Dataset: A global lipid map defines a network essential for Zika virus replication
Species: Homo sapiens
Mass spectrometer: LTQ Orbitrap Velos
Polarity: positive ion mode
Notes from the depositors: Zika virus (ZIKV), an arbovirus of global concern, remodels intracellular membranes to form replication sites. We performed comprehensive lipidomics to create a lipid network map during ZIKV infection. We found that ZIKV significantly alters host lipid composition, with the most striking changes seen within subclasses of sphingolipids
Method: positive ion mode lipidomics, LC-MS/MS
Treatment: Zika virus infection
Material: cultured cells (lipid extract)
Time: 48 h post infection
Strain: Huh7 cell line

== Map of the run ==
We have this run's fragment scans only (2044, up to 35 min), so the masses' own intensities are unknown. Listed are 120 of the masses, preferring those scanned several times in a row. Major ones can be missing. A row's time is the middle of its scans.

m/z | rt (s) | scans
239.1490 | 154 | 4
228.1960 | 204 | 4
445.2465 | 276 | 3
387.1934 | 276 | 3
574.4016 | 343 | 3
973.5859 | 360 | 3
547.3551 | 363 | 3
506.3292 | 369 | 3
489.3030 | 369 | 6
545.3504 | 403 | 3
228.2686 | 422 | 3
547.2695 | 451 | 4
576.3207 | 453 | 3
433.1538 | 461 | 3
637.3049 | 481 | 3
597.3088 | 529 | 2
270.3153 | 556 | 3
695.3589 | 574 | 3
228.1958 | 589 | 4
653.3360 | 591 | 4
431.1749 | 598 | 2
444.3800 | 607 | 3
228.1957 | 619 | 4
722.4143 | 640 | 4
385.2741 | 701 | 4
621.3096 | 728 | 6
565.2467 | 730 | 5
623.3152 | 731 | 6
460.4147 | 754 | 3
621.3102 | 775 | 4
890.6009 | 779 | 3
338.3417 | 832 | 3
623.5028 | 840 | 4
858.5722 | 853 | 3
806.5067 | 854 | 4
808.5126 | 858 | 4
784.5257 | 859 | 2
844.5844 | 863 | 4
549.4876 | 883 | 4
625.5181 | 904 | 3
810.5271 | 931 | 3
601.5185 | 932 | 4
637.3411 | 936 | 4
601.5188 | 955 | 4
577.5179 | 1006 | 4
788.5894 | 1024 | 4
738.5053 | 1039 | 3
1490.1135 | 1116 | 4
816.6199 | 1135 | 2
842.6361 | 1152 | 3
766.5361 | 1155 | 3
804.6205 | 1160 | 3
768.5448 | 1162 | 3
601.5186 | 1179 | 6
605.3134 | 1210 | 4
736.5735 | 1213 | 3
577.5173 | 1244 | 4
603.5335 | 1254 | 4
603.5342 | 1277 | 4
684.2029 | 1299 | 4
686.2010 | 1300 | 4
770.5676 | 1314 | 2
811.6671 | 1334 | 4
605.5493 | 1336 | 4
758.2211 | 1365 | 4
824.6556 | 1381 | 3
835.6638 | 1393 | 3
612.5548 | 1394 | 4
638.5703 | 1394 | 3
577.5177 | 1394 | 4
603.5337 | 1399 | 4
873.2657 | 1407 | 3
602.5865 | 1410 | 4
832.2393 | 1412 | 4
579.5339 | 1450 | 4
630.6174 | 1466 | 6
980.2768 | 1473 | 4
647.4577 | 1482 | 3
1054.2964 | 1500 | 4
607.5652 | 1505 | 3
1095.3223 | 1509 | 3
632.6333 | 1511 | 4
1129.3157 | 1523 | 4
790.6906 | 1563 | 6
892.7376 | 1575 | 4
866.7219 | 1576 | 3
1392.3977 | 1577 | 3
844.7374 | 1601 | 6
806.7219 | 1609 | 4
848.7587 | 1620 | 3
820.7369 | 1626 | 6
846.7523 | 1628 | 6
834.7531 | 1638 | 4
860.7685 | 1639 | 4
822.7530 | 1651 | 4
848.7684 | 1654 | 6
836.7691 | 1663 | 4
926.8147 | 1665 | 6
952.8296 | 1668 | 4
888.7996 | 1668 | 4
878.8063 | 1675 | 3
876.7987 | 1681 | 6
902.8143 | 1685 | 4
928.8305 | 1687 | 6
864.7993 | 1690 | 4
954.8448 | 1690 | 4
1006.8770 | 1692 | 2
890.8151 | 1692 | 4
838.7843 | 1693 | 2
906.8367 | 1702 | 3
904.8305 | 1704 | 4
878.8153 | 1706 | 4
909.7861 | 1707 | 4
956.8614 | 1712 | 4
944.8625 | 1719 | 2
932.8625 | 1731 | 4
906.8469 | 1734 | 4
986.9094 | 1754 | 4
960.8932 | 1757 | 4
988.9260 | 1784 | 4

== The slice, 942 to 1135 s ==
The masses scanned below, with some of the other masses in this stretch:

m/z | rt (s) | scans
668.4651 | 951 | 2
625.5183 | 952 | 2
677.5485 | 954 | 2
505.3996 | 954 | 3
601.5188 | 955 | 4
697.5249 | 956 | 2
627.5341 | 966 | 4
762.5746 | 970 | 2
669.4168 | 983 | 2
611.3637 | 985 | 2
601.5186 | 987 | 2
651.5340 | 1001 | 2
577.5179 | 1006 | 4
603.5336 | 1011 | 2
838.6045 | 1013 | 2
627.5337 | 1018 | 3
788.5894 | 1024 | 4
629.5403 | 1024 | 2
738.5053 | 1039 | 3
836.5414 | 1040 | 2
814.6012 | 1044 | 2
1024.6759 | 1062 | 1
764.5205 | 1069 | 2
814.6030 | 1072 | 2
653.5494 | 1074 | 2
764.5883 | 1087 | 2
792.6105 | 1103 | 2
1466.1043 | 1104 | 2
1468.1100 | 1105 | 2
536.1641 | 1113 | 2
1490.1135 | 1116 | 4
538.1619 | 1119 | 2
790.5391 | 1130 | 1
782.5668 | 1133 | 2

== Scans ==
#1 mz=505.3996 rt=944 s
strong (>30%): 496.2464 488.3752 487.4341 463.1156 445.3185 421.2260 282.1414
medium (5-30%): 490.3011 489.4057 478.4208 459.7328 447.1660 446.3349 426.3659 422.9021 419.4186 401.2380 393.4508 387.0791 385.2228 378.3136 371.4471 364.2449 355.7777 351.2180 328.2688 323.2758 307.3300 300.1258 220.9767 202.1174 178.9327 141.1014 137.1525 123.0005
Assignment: Best ion formula, uncertain: C30H53N2O4+. A better scan would help confirm this. Some main peaks are unassigned, so the spectrum may be mixed.

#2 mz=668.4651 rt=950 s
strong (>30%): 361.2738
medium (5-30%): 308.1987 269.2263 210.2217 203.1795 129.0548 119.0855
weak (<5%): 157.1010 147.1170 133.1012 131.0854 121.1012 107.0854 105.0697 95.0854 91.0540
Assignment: Ion formula C37H67NO7P+; adduct and structure open. Estimated probability 0.94.
Fragment ions:
- 95.0854 C7H11+
- 105.0697 C8H9+
- 119.0855 C9H11+
- 121.1012 C9H13+
- 129.0548 C6H9O3+
- 133.1012 C10H13+
- 203.1795 C15H23+
- 210.2217 C14H28N+
- 269.2263 C20H29+
- 308.1987 C14H31NO4P+
- 361.2738 C23H37O3+

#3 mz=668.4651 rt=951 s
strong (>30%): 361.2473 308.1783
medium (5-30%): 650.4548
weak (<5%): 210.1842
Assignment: Ion formula C37H67NO7P+; adduct and structure open. A better scan would help confirm this. Estimated probability 0.92.
Fragment ions:
- 210.1842 C13H24NO+
- 650.4548 C37H65NO6P+

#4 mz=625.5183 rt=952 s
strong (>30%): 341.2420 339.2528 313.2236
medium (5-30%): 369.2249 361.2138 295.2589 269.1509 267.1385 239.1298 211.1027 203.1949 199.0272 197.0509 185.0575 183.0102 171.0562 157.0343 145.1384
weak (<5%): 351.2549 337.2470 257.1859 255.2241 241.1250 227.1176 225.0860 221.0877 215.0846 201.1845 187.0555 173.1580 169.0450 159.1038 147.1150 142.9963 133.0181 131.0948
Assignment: Ion formula C41H69O4+; adduct and structure open. A better scan would help confirm this. Some main peaks are unassigned, so the spectrum may be mixed.

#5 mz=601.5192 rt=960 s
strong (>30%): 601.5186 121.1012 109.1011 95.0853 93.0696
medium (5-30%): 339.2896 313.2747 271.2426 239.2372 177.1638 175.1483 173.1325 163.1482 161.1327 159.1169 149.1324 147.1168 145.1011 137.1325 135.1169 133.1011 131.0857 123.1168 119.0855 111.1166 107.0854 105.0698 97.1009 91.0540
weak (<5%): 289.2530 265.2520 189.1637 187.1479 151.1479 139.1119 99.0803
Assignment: C39H69O4+; most likely C39H70O5 as [M+H-H2O]+. No structure assigned. Estimated probability 0.81.
Fragment ions:
- 91.0540 C7H7+
- 93.0696 C7H9+
- 95.0853 C7H11+
- 97.1009 C7H13+
- 99.0803 C6H11O+
- 105.0698 C8H9+
- 107.0854 C8H11+
- 109.1011 C8H13+
- 111.1166 C8H15+
- 119.0855 C9H11+
- 121.1012 C9H13+
- 123.1168 C9H15+
- 131.0857 C10H11+
- 133.1011 C10H13+
- 135.1169 C10H15+
- 137.1325 C10H17+
- 139.1119 C9H15O+
- 145.1011 C11H13+
- 147.1168 C11H15+
- 149.1324 C11H17+
- 151.1479 C11H19+
- 159.1169 C12H15+
- 161.1327 C12H17+
- 163.1482 C12H19+
- 173.1325 C13H17+
- 175.1483 C13H19+
- 177.1638 C13H21+
- 187.1479 C14H19+
- 189.1637 C14H21+
- 239.2372 C16H31O+
- 265.2520 C18H33O+
- 271.2426 C20H31+
- 289.2530 C20H33O+
- 313.2747 C19H37O3+
- 339.2896 C21H39O3+
- 601.5186 precursor

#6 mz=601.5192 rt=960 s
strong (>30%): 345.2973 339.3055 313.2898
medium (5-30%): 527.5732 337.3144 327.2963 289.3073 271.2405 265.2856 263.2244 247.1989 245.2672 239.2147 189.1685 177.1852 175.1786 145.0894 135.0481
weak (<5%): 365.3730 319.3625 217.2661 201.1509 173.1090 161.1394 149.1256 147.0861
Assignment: Best ion formula, uncertain: C39H69O4+. A better scan would help confirm this. Estimated probability 0.75.
Fragment ions:
- 313.2898 C23H37+
- 339.3055 C25H39+

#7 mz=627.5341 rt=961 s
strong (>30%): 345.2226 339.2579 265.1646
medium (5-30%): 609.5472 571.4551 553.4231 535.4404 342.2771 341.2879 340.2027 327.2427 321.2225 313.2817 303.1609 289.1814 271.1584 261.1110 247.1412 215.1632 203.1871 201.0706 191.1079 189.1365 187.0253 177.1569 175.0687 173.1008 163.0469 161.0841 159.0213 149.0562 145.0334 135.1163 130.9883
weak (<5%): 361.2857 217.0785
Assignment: Ion formula C41H71O4+; adduct and structure open. A better scan would help confirm this. Some main peaks are unassigned, so the spectrum may be mixed.

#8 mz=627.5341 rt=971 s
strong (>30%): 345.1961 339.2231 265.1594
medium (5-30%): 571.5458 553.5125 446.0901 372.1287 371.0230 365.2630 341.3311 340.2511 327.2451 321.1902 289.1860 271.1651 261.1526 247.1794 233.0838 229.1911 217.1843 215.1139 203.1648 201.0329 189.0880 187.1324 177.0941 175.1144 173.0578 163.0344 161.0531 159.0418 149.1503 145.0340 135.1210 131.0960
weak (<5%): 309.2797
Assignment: Ion formula C41H71O4+; adduct and structure open. A better scan would help confirm this. Some main peaks are unassigned, so the spectrum may be mixed.

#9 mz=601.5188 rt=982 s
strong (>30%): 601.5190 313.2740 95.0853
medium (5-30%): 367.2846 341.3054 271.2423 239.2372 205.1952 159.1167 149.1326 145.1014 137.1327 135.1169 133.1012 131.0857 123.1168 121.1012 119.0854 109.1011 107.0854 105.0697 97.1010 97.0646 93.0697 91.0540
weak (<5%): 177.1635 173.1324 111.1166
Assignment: Best ion formula, uncertain: C39H69O4+.
Fragment ions:
- 91.0540 C7H7+
- 93.0697 C7H9+
- 95.0853 C7H11+
- 97.0646 C6H9O+
- 97.1010 C7H13+
- 105.0697 C8H9+
- 107.0854 C8H11+
- 109.1011 C8H13+
- 119.0854 C9H11+
- 121.1012 C9H13+
- 123.1168 C9H15+
- 131.0857 C10H11+
- 133.1012 C10H13+
- 135.1169 C10H15+
- 137.1327 C10H17+
- 145.1014 C11H13+
- 149.1326 C11H17+
- 159.1167 C12H15+
- 173.1324 C13H17+
- 177.1635 C13H21+
- 205.1952 C15H25+
- 239.2372 C16H31O+
- 271.2423 C20H31+
- 313.2740 C19H37O3+
- 341.3054 C21H41O3+
- 367.2846 C22H39O4+
- 601.5190 precursor

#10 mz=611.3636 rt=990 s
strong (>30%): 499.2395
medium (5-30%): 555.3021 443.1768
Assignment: Best ion formula, uncertain: C40H52O3P+. Estimated probability 0.66. Likely class: Benzene and substituted derivatives.
Chance of each structure for C40H51O3P [M+H]+:
- 0.10 CC(C)(C)c1ccc(OP(Oc2ccc(-c3ccccc3)cc2)Oc2ccc(C(C)(C)C)cc2C(C)(C)C)c(C(C)(C)C)c1 (in silico)
- 0.90 none of these
Fragment ions:
- 443.1768 C28H28O3P+
- 499.2395 C32H36O3P+
- 555.3021 C36H44O3P+

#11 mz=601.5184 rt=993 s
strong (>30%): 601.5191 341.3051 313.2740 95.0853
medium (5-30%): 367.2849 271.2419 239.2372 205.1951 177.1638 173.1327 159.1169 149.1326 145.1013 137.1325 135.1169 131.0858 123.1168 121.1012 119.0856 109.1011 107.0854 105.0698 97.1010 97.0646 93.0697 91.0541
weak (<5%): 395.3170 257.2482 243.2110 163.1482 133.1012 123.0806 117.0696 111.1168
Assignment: Best ion formula, uncertain: C39H69O4+. Estimated probability 0.80.
Fragment ions:
- 91.0541 C7H7+
- 93.0697 C7H9+
- 95.0853 C7H11+
- 97.0646 C6H9O+
- 97.1010 C7H13+
- 105.0698 C8H9+
- 107.0854 C8H11+
- 109.1011 C8H13+
- 111.1168 C8H15+
- 119.0856 C9H11+
- 121.1012 C9H13+
- 123.1168 C9H15+
- 131.0858 C10H11+
- 133.1012 C10H13+
- 135.1169 C10H15+
- 137.1325 C10H17+
- 145.1013 C11H13+
- 149.1326 C11H17+
- 159.1169 C12H15+
- 173.1327 C13H17+
- 177.1638 C13H21+
- 205.1951 C15H25+
- 239.2372 C16H31O+
- 271.2419 C20H31+
- 313.2740 C19H37O3+
- 341.3051 C21H41O3+
- 367.2849 C22H39O4+
- 601.5191 precursor

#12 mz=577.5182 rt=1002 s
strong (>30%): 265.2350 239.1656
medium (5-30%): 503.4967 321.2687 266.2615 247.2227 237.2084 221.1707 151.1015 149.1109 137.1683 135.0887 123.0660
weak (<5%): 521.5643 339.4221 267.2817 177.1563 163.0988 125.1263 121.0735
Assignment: Ion formula C37H69O4+; adduct and structure open. A better scan would help confirm this.

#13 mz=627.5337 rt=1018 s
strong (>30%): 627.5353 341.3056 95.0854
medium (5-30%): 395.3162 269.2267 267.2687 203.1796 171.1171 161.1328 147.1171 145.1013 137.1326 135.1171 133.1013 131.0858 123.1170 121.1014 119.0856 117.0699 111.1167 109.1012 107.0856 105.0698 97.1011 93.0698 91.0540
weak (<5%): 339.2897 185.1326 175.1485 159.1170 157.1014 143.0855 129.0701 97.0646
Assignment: Best ion formula, uncertain: C41H71O4+.
Fragment ions:
- 91.0540 C7H7+
- 93.0698 C7H9+
- 95.0854 C7H11+
- 97.0646 C6H9O+
- 97.1011 C7H13+
- 105.0698 C8H9+
- 107.0856 C8H11+
- 109.1012 C8H13+
- 111.1167 C8H15+
- 117.0699 C9H9+
- 119.0856 C9H11+
- 121.1014 C9H13+
- 123.1170 C9H15+
- 131.0858 C10H11+
- 133.1013 C10H13+
- 135.1171 C10H15+
- 137.1326 C10H17+
- 145.1013 C11H13+
- 147.1171 C11H15+
- 157.1014 C12H13+
- 161.1328 C12H17+
- 171.1171 C13H15+
- 175.1485 C13H19+
- 203.1796 C15H23+
- 267.2687 C18H35O+
- 269.2267 C20H29+
- 339.2897 C21H39O3+
- 341.3056 C21H41O3+
- 395.3162 C24H43O4+
- 627.5353 precursor

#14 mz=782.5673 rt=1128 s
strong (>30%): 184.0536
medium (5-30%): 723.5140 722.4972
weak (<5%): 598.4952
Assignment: Ion formula C44H81NO8P+; adduct and structure open. A better scan would help confirm this.

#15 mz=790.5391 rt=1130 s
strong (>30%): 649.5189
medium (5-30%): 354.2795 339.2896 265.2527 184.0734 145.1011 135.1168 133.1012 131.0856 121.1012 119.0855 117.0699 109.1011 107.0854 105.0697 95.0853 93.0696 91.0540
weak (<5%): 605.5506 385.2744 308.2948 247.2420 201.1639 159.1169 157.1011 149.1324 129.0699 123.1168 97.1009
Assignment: Ion formula C45H77NO8P+; adduct and structure open. Estimated probability 1.00. Likely class: Glycerophospholipids.
Fragment ions:
- 91.0540 C7H7+
- 93.0696 C7H9+
- 95.0853 C7H11+
- 97.1009 C7H13+
- 105.0697 C8H9+
- 107.0854 C8H11+
- 109.1011 C8H13+
- 117.0699 C9H9+
- 119.0855 C9H11+
- 121.1012 C9H13+
- 131.0856 C10H11+
- 133.1012 C10H13+
- 135.1168 C10H15+
- 145.1011 C11H13+
- 149.1324 C11H17+
- 184.0734 C5H15NO4P+
- 247.2420 C18H31+
- 265.2527 C18H33O+
- 339.2896 C21H39O3+
- 354.2795 C24H36NO+
- 385.2744 C25H37O3+
- 605.5506 C39H73O4+
- 649.5189 C43H69O4+

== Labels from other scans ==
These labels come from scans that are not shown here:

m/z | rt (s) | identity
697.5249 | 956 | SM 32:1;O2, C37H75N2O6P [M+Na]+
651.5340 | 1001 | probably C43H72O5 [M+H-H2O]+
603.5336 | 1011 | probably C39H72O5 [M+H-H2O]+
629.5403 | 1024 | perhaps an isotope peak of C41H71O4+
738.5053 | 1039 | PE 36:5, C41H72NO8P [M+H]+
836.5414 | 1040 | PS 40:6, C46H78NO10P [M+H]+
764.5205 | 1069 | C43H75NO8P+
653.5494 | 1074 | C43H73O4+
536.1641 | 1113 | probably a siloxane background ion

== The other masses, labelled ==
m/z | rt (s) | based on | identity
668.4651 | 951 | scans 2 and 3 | C37H67NO7P+
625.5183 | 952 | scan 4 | probably C41H69O4+ (the spectrum may be mixed)
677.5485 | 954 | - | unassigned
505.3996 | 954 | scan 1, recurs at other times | tentatively C30H53N2O4+ (the spectrum may be mixed) (perhaps background, or a peak's tail)
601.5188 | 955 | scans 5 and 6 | probably C39H70O5 [M+H-H2O]+
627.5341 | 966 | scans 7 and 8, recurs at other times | probably C41H71O4+ (the spectrum may be mixed) (perhaps background, or a peak's tail)
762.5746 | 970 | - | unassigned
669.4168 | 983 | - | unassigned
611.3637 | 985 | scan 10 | tentatively C40H52O3P+
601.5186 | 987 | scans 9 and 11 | tentatively C39H69O4+
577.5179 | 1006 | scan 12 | probably C37H69O4+
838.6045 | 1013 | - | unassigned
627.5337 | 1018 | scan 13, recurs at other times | tentatively C41H71O4+ (perhaps background, or a peak's tail)
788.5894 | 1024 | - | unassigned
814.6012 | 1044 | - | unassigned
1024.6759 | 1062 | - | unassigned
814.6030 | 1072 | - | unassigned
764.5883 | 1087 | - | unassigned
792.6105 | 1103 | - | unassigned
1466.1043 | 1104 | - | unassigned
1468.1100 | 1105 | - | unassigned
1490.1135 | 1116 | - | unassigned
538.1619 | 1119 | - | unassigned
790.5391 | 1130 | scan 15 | C45H77NO8P+
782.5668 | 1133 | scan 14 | probably C44H81NO8P+